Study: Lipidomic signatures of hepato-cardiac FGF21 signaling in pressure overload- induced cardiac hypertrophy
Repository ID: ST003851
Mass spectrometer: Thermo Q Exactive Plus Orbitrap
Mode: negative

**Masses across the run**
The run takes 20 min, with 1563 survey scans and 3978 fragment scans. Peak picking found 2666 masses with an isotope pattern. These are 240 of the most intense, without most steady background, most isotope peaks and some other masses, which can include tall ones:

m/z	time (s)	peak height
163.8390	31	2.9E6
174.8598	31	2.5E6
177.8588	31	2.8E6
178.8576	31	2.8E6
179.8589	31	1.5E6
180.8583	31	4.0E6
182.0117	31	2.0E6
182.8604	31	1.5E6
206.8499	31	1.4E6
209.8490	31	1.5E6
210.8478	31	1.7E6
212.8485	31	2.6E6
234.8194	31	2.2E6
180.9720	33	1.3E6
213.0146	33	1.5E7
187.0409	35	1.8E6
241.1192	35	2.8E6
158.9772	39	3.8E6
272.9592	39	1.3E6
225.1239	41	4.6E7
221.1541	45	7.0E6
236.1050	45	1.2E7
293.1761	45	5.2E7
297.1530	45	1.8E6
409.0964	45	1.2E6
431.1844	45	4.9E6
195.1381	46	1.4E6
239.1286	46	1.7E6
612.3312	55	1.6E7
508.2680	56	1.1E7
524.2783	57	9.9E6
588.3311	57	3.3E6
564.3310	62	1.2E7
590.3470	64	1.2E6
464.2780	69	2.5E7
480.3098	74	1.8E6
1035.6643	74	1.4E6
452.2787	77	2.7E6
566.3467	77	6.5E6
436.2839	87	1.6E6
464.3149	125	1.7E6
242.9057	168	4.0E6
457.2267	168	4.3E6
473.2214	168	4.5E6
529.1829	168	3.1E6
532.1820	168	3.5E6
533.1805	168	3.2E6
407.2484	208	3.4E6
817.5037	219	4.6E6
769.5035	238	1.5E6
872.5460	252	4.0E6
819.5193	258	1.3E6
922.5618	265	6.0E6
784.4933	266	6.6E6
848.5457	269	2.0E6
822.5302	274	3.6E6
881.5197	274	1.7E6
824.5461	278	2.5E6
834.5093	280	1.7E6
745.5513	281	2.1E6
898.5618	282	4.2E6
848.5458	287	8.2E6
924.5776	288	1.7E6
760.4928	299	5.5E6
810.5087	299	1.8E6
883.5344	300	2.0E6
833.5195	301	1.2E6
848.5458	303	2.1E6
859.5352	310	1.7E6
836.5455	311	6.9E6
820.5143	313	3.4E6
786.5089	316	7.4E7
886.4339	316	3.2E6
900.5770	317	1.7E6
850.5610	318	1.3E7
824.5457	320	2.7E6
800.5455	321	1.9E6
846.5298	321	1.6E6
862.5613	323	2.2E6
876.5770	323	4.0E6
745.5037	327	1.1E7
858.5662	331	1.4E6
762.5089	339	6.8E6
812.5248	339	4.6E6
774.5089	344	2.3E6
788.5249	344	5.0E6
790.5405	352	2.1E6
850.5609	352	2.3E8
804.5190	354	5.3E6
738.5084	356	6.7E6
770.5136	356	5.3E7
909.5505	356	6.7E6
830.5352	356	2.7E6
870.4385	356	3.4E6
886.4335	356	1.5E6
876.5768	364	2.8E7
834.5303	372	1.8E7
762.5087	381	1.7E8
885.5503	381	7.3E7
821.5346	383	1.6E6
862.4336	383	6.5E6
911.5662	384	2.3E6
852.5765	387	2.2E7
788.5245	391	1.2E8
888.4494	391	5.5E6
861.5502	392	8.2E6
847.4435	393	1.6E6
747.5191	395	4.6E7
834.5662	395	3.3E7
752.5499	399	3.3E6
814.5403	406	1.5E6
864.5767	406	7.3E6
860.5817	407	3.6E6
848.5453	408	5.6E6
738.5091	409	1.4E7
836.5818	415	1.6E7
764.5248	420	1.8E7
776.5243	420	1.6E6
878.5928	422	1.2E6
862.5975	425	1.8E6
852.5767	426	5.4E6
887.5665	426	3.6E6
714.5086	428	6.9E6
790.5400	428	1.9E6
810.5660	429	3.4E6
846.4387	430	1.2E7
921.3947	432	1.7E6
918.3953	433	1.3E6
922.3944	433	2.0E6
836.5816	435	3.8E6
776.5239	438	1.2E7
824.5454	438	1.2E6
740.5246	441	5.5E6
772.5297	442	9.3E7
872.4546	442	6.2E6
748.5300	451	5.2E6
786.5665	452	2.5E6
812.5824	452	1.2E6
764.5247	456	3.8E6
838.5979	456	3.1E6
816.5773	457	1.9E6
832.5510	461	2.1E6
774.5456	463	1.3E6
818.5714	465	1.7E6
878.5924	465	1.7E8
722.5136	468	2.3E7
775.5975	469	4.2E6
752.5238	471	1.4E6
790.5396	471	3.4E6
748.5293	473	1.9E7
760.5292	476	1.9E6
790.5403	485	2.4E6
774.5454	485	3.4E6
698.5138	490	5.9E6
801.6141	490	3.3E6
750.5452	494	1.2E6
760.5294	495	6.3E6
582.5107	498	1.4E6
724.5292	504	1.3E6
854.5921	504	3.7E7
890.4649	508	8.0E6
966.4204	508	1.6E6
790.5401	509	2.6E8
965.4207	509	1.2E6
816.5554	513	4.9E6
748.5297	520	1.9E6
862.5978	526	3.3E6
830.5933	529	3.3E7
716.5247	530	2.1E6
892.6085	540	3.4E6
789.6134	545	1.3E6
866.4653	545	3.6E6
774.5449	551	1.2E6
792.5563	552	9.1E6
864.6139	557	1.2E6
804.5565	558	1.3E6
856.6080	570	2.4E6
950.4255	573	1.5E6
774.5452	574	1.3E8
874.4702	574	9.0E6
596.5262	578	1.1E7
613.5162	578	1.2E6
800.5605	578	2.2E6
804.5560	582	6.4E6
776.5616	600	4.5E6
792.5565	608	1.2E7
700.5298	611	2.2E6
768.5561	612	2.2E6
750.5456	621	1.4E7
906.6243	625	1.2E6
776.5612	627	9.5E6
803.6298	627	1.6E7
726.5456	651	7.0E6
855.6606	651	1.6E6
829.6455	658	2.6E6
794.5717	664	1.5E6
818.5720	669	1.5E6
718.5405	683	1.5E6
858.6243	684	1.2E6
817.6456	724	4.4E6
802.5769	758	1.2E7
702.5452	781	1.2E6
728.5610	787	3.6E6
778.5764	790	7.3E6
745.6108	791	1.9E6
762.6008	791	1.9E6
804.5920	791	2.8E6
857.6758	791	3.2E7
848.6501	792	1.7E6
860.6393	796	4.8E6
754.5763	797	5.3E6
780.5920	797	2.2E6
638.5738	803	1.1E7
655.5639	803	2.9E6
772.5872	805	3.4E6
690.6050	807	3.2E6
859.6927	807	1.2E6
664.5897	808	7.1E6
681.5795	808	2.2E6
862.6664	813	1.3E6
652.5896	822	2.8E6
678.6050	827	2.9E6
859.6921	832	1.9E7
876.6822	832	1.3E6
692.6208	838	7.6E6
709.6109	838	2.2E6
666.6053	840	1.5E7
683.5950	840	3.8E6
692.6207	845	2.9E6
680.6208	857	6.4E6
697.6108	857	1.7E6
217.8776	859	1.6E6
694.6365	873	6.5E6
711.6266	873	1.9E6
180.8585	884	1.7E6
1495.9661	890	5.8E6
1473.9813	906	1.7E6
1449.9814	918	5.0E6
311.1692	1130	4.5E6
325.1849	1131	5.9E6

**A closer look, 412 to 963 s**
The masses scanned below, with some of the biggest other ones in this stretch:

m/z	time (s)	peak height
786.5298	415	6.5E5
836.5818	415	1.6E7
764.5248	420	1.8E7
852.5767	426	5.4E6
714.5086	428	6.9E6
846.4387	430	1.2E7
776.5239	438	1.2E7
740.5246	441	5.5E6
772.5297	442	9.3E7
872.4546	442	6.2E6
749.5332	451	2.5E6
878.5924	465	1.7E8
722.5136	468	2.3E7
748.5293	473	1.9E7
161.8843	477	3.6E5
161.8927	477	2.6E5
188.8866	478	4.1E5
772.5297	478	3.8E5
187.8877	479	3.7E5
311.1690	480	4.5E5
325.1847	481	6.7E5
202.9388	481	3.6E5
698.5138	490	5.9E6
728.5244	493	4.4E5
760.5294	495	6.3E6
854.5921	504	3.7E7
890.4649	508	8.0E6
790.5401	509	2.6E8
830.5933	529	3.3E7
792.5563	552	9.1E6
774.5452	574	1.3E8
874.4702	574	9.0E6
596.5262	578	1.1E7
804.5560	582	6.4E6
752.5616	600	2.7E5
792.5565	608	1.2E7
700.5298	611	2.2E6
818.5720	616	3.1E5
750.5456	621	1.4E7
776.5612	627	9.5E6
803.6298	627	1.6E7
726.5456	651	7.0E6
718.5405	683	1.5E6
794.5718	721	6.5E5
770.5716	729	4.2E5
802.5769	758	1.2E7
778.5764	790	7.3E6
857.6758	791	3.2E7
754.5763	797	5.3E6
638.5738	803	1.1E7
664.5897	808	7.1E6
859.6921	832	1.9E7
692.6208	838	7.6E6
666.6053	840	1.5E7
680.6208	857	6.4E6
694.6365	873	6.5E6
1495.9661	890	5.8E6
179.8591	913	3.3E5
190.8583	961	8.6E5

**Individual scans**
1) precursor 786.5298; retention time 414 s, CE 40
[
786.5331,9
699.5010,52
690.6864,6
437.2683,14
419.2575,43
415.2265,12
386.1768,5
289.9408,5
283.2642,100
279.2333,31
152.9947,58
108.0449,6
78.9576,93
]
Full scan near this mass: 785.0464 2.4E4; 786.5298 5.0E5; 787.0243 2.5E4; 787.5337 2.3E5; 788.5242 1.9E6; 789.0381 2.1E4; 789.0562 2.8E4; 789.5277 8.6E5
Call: Ion C42H77NO10P-, likely [M-H]- of C42H78NO10P; structure open.
Peak assignments:
  786.5331 C42H77NO10P- (precursor)
  437.2683 C21H42O7P-
  419.2575 C21H40O6P-
  415.2265 C28H31O3-
  386.1768 C25H24NO3-
  283.2642 C18H35O2-
  279.2333 C18H31O2-
  152.9947 C3H6O5P-
  108.0449 C6H6NO-

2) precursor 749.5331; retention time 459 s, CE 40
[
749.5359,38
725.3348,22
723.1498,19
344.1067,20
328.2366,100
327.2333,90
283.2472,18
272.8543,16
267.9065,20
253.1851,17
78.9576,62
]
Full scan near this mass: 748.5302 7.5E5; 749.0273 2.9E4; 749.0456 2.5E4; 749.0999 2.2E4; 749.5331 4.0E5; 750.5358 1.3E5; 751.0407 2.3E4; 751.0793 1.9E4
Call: Composition C43H75NO7P-; not identified further. The selected precursor is its M+1 isotope peak.

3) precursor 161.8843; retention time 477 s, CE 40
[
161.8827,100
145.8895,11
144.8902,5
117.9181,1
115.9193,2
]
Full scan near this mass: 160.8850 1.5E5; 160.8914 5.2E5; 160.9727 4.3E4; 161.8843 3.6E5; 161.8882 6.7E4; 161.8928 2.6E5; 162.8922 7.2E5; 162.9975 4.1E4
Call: Likely inorganic or metal-containing ion.

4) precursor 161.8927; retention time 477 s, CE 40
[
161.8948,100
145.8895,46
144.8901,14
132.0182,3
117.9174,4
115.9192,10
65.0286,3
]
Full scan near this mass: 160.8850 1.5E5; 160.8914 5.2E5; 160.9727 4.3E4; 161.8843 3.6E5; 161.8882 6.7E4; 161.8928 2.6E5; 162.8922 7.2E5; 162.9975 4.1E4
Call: Likely inorganic or metal-containing ion. The spectrum may be mixed.

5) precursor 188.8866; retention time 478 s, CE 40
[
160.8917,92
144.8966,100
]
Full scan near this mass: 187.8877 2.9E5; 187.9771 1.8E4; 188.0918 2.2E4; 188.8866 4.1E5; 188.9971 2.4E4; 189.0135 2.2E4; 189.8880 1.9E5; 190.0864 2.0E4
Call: Likely inorganic or metal-containing ion.

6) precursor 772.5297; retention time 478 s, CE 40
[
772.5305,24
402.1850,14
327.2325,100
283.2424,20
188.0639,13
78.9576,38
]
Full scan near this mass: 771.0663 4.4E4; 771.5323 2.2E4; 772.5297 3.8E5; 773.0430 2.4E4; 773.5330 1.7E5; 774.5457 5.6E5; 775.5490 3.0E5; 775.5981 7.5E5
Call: A weak lead: PE O-40:8, C45H76NO7P, [M-H]-.
Peak assignments:
  772.5305 C45H75NO7P- (precursor)
  327.2325 C22H31O2-
  283.2424 C21H31-

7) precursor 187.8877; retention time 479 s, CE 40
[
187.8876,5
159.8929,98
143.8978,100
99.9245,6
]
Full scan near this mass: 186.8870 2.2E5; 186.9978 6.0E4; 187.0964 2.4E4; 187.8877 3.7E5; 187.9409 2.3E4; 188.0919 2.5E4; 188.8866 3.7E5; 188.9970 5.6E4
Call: Likely inorganic or metal-containing ion.

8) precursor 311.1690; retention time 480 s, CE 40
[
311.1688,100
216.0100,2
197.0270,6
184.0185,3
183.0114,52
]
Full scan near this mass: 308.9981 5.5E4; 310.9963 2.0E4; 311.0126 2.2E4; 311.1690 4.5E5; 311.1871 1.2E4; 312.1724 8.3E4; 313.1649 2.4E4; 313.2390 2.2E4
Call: Best ion formula, uncertain: C17H27O3S-. This spectrum alone may not be enough to confirm it.
Chance of each structure for C17H28O3S [M-H]-:
  4-undecan-3-ylbenzenesulfonic acid, CCCCCCCCC(CC)c1ccc(S(=O)(=O)O)cc1 0.09
  4-undecan-6-ylbenzenesulfonic acid, CCCCCC(CCCCC)c1ccc(S(=O)(=O)O)cc1 0.08
  C11-LAS, CCCCCCC(CCCC)c1ccc(S(=O)(=O)O)cc1 0.05
  4-undecan-2-ylbenzenesulfonic acid, CCCCCCCCCC(C)c1ccc(S(=O)(=O)O)cc1 0.05
  none of these 0.73
Peak assignments:
  311.1688 C17H27O3S- (precursor)
  197.0270 C9H9O3S-
  183.0114 C8H7O3S-

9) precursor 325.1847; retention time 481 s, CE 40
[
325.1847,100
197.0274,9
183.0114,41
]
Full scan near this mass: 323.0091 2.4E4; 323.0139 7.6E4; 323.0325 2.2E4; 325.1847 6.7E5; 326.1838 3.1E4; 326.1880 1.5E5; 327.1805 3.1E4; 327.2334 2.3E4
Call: Best ion formula, uncertain: C18H29O3S-. This spectrum alone may not be enough to confirm it.
Chance of each structure for C18H30O3S [M-H]-:
  4-dodecan-3-ylbenzenesulfonic acid, CCCCCCCCCC(CC)c1ccc(S(=O)(=O)O)cc1 0.13
  2-dodecylbenzenesulfonic acid, CCCCCCCCCCCCc1ccccc1S(=O)(=O)O 0.06
  4-dodecan-6-ylbenzenesulfonic acid, CCCCCCC(CCCCC)c1ccc(S(=O)(=O)O)cc1 0.06
  4-dodecan-5-ylbenzenesulfonic acid, CCCCCCCC(CCCC)c1ccc(S(=O)(=O)O)cc1 0.05
  Dodecylbenzenesulfonic acid, CCCCCCCCCCCCc1ccc(S(=O)(=O)O)cc1 0.05
  none of these 0.65
Peak assignments:
  325.1847 C18H29O3S- (precursor)
  197.0274 C9H9O3S-
  183.0114 C8H7O3S-

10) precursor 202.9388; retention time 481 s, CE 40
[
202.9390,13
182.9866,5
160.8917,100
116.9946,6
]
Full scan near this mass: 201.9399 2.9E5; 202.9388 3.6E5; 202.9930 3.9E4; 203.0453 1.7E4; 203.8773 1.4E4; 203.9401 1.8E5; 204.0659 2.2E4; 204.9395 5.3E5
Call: Likely inorganic or metal-containing ion.

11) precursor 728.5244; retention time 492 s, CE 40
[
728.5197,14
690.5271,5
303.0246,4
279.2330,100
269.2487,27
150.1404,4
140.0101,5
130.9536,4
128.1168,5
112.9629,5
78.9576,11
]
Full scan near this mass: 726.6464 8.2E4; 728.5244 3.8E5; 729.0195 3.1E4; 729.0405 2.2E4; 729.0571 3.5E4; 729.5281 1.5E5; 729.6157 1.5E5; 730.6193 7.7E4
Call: Ion C40H75NO8P-, likely [M-H]- of C40H76NO8P; structure open.
Peak assignments:
  728.5197 C40H75NO8P- (precursor)
  279.2330 C18H31O2-
  269.2487 C17H33O2-
  130.9536 C3O4P-

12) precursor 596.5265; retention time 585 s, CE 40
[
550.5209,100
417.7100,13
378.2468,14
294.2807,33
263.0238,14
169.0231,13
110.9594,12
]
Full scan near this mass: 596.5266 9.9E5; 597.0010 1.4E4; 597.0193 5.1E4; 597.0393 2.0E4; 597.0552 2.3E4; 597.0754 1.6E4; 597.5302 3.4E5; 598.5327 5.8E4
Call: Composition C36H70NO5-; not identified further.
Peak assignments:
  550.5209 C35H68NO3- (loss of CH2O2)
  294.2807 C19H36NO-

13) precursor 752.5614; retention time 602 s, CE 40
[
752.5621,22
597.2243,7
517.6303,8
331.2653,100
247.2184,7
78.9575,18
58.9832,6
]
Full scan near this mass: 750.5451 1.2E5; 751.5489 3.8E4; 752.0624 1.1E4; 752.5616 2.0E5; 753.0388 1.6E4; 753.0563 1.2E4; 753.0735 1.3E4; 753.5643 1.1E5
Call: Best ion formula, uncertain: C43H79NO7P-.

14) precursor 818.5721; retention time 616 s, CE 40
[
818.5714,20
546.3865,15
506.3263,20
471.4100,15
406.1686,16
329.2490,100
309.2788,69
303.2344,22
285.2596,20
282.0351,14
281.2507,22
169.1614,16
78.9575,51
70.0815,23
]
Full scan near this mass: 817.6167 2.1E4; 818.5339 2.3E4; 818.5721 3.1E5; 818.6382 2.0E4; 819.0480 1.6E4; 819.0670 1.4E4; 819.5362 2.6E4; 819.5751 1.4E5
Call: Ion C47H81NO8P-, likely [M-H]- of C47H82NO8P; structure open.
Peak assignments:
  818.5714 C47H81NO8P- (precursor)
  506.3263 C25H49NO7P-
  329.2490 C22H33O2-
  309.2788 C20H37O2-

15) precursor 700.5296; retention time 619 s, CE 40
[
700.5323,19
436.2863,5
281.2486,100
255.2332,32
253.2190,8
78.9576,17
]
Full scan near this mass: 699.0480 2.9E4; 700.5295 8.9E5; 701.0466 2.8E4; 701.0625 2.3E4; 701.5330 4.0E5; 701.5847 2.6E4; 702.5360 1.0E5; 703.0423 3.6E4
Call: [M-H]- of PE O-34:2, C39H76NO7P; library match, given at the level the spectrum supports. Only the total of carbons and double bonds is known.
Peak assignments:
  700.5323 C39H75NO7P- (precursor)
  281.2486 C18H33O2-
  255.2332 C16H31O2-

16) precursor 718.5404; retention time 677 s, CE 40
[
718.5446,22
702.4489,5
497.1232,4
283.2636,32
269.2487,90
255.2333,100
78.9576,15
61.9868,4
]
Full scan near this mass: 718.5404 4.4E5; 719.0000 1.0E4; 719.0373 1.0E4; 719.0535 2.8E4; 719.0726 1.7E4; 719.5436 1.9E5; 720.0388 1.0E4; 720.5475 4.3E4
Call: Composition C39H77NO8P-; not identified further.
Peak assignments:
  718.5446 C39H77NO8P- (precursor)
  283.2636 C18H35O2-
  269.2487 C17H33O2-
  255.2333 C16H31O2-

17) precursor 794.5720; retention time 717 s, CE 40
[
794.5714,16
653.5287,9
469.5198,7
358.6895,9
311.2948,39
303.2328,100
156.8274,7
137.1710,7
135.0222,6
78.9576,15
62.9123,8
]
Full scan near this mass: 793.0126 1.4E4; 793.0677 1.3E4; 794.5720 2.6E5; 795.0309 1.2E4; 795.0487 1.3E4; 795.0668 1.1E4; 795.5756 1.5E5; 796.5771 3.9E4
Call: Ion C45H81NO8P-, likely [M-H]- of C45H82NO8P; structure open.
Peak assignments:
  794.5714 C45H81NO8P- (precursor)
  653.5287 C39H74O5P-
  311.2948 C20H39O2-
  303.2328 C20H31O2-
  135.0222 C4H8O3P-

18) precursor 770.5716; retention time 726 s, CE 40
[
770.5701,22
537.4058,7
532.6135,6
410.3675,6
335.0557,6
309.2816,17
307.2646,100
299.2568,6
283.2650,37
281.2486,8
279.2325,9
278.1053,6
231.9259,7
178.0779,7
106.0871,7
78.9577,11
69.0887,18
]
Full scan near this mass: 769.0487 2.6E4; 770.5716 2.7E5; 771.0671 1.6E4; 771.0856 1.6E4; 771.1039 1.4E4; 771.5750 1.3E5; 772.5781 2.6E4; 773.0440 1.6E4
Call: Ion C43H81NO8P-, likely [M-H]- of C43H82NO8P; structure open. Likely class: Glycerophospholipids.
Peak assignments:
  770.5701 C43H81NO8P- (precursor)
  307.2646 C20H35O2-
  283.2650 C18H35O2-
  281.2486 C18H33O2-
  279.2325 C18H31O2-
  106.0871 C4H12NO2-

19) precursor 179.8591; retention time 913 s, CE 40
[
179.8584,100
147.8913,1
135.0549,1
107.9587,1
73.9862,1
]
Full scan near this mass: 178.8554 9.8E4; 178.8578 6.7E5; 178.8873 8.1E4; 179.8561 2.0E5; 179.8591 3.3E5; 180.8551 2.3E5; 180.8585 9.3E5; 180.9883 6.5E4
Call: Likely inorganic or metal-containing ion.

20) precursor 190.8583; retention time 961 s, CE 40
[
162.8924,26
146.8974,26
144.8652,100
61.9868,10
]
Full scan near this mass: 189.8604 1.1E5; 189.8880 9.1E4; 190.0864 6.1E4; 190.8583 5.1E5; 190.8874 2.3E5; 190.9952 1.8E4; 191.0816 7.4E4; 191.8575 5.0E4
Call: Likely inorganic or metal-containing ion.

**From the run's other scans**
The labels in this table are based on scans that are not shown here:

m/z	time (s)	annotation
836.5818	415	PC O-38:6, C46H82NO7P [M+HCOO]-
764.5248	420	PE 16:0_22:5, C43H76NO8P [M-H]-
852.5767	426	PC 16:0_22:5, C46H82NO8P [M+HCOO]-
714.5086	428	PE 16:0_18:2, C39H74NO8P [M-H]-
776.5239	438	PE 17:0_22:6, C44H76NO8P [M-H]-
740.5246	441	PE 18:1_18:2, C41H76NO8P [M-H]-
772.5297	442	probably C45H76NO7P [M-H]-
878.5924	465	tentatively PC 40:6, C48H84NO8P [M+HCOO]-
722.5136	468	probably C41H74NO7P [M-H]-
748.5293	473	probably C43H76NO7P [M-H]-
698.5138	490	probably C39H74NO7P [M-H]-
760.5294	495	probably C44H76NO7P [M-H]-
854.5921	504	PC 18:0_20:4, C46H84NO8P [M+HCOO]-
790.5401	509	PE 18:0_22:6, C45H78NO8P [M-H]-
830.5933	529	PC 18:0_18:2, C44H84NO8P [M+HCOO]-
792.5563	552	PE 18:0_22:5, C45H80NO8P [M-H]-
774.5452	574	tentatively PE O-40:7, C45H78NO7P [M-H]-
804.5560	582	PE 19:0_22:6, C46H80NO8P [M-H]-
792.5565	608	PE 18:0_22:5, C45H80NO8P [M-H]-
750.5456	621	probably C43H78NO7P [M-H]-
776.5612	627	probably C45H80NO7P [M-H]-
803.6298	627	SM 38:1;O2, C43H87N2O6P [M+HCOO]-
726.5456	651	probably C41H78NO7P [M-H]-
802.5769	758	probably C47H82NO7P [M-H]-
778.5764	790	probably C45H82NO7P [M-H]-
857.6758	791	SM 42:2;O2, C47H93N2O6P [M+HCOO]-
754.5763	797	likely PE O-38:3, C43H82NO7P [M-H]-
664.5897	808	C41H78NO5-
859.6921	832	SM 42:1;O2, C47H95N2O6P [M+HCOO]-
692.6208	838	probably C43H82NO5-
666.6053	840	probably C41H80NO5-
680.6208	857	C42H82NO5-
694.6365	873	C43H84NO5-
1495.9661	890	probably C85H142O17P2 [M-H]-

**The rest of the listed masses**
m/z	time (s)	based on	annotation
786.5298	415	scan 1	probably C42H78NO10P [M-H]-
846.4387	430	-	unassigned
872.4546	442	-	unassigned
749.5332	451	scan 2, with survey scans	probably an isotope peak of 748.5300
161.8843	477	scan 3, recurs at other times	probably an inorganic or metal-containing ion (perhaps background, or a peak's tail)
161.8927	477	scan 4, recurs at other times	probably an inorganic or metal-containing ion (perhaps background, or a peak's tail)
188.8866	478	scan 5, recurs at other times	probably an inorganic or metal-containing ion (perhaps background, or a peak's tail)
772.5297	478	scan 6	tentatively PE O-40:8, C45H76NO7P [M-H]-
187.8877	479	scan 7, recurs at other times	probably an inorganic or metal-containing ion (perhaps background, or a peak's tail)
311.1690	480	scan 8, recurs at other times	tentatively C17H27O3S- (perhaps background, or a peak's tail)
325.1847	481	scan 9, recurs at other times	tentatively C18H29O3S- (perhaps background, or a peak's tail)
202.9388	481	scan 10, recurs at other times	probably an inorganic or metal-containing ion (perhaps background, or a peak's tail)
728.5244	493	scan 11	probably C40H76NO8P [M-H]-
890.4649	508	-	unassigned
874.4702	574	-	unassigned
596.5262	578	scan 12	C36H70NO5-
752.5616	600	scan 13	tentatively C43H79NO7P-
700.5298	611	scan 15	putatively PE O-34:2, C39H76NO7P [M-H]-
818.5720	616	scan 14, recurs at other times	probably C47H82NO8P [M-H]- (perhaps background, or a peak's tail)
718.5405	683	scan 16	C39H77NO8P-
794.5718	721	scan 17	probably C45H82NO8P [M-H]-
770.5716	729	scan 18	probably C43H82NO8P [M-H]-
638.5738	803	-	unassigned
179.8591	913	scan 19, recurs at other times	probably an inorganic or metal-containing ion (perhaps background, or a peak's tail)
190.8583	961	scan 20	probably an inorganic or metal-containing ion